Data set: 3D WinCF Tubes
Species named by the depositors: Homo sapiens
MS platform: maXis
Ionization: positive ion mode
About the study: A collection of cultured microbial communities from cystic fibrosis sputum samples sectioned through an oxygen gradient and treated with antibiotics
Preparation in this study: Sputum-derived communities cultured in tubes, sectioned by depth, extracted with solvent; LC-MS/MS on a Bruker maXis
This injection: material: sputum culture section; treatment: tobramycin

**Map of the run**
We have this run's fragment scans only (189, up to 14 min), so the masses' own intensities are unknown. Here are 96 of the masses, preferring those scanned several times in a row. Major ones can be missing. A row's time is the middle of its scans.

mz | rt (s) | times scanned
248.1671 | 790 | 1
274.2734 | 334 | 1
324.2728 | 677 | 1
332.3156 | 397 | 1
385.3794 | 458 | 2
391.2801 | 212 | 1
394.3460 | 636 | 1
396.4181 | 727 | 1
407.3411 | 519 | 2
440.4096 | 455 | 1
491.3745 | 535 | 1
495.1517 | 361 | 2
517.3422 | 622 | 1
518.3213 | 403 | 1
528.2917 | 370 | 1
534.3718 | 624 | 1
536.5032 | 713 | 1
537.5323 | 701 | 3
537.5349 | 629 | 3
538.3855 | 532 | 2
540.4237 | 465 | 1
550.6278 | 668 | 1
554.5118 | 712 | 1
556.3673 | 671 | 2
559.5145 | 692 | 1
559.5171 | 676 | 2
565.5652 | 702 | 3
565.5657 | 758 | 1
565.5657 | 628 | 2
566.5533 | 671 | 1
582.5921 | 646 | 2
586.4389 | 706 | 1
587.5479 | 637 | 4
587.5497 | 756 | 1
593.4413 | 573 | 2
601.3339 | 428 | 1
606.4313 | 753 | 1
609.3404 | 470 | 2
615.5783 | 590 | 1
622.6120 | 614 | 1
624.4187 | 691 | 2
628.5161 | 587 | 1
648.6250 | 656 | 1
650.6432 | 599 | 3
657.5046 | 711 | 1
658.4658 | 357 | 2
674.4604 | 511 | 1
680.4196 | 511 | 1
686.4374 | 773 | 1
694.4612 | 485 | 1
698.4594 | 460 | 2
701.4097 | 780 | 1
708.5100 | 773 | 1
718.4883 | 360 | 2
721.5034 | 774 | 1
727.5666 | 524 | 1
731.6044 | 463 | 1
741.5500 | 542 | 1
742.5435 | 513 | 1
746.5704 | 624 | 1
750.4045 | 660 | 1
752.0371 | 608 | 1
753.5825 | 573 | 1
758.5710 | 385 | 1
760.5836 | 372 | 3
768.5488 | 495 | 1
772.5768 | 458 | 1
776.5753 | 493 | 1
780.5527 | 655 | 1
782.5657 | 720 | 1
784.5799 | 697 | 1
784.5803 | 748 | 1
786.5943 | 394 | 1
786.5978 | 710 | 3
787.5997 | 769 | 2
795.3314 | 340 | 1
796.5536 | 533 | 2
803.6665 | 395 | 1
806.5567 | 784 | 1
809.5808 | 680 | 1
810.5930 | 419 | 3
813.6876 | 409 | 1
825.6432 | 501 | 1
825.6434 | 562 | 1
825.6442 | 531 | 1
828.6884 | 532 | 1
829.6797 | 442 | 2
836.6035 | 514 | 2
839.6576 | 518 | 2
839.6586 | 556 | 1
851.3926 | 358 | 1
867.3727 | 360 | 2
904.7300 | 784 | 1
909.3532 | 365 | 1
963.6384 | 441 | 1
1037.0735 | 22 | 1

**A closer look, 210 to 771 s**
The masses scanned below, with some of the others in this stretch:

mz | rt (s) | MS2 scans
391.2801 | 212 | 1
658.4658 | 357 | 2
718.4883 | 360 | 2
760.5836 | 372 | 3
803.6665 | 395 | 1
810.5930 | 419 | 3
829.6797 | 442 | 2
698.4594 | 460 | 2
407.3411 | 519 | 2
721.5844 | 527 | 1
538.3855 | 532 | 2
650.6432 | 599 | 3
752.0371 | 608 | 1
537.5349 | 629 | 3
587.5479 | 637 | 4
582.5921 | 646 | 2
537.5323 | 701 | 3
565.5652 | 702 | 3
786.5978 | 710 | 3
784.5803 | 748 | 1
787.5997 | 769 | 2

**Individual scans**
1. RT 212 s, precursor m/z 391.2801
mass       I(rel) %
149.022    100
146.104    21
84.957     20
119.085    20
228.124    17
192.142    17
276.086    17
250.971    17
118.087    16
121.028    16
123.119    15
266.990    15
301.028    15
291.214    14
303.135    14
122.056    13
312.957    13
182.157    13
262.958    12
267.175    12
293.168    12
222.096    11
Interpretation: Fragments with one fitting formula: 119.085 C9H11+, 118.087 C5H12NO2+. No formula scored well. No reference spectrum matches.

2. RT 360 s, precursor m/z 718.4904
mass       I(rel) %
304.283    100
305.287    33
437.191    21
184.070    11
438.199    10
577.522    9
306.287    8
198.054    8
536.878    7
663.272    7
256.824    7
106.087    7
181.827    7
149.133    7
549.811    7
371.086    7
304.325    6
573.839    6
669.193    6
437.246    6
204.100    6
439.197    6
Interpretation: Fragments with one fitting formula: 149.133 C11H17+, 106.087 C4H12NO2+. No formula scored well. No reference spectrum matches.

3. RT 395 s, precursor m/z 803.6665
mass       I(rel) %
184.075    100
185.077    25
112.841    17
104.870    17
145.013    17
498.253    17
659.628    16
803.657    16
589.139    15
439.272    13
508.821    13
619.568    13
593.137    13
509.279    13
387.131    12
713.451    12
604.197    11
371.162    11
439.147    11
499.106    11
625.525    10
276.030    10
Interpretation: Tentative composition C45H92N2O7P+. A better scan would help confirm this.

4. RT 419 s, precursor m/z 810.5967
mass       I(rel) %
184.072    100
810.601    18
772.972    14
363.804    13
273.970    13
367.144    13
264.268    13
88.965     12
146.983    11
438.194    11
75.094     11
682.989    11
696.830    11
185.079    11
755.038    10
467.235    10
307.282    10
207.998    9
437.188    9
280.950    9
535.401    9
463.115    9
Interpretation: Probably PC 38:4, C46H84NO8P, as [M+H]+.
Peaks: 146.983: C4H4O4P+; 185.079: C9H13O4+; 264.268: C18H34N+; 810.601: C46H85NO8P+ precursor

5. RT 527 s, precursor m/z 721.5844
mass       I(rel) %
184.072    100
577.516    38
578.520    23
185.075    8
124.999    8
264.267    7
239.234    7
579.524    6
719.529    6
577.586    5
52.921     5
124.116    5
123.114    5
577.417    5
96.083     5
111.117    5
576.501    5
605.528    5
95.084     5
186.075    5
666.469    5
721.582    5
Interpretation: Tentatively the lipid PC O-31:1 (C39H78NO7P, [M+NH4]+).
Peaks: 95.084: C7H11+; 111.117: C8H15+; 239.234: C16H31O+; 264.267: C18H34N+; 577.417: C31H62O7P+ loss of C8H20N2; 721.582: C39H82N2O7P+ precursor

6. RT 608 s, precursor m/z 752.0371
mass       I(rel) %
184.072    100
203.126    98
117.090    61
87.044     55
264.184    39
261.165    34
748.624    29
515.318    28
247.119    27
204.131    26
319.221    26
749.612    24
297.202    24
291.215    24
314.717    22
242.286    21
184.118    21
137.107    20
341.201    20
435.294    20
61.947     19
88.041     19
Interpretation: Fragments with one fitting formula: 137.107 C8H13N2+, 87.044 C4H7O2+. No formula scored well. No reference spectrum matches.

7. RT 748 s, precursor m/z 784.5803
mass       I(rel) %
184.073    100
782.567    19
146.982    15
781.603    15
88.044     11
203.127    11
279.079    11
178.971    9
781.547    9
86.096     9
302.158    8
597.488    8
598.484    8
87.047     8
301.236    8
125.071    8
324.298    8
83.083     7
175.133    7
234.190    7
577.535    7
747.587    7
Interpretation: Likely formula C44H82NO8P ([M+H]+, ion C44H83NO8P+).
Peaks: 86.096: C5H12N+; 175.133: C9H19O3+; 203.127: C10H19O4+; 301.236: C17H33O4+

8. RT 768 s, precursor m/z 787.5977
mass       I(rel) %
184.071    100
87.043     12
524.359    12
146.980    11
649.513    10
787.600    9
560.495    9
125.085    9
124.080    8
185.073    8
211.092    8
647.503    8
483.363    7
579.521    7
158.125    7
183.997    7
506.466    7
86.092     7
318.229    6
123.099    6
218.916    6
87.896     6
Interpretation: Tentative composition C43H84N2O8P+.
Peaks: 87.043: C4H7O2+; 506.466: C29H65NO3P+; 647.503: C36H72O7P+ loss of C7H12N2O; 787.600: C43H84N2O8P+ precursor

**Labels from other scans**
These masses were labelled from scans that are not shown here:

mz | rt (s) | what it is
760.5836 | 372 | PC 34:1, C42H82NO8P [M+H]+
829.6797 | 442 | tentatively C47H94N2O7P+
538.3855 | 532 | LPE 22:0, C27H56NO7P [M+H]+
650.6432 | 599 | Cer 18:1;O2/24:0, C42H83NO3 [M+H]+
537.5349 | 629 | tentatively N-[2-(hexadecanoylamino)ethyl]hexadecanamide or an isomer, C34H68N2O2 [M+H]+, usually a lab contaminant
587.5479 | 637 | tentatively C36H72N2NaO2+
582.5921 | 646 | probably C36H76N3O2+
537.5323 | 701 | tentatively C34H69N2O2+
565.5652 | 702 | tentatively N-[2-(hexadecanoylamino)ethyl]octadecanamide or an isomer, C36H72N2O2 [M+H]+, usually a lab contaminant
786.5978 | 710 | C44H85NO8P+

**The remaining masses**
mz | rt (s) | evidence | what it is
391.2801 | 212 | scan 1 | unassigned
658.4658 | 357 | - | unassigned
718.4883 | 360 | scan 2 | unassigned
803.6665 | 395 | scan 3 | tentatively C45H92N2O7P+
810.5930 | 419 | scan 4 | likely PC 38:4, C46H84NO8P [M+H]+
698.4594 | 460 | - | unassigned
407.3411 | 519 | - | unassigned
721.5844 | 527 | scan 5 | tentatively PC O-31:1, C39H78NO7P [M+NH4]+
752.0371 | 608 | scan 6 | unassigned
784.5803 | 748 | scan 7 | probably C44H82NO8P [M+H]+
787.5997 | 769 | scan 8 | tentatively C43H84N2O8P+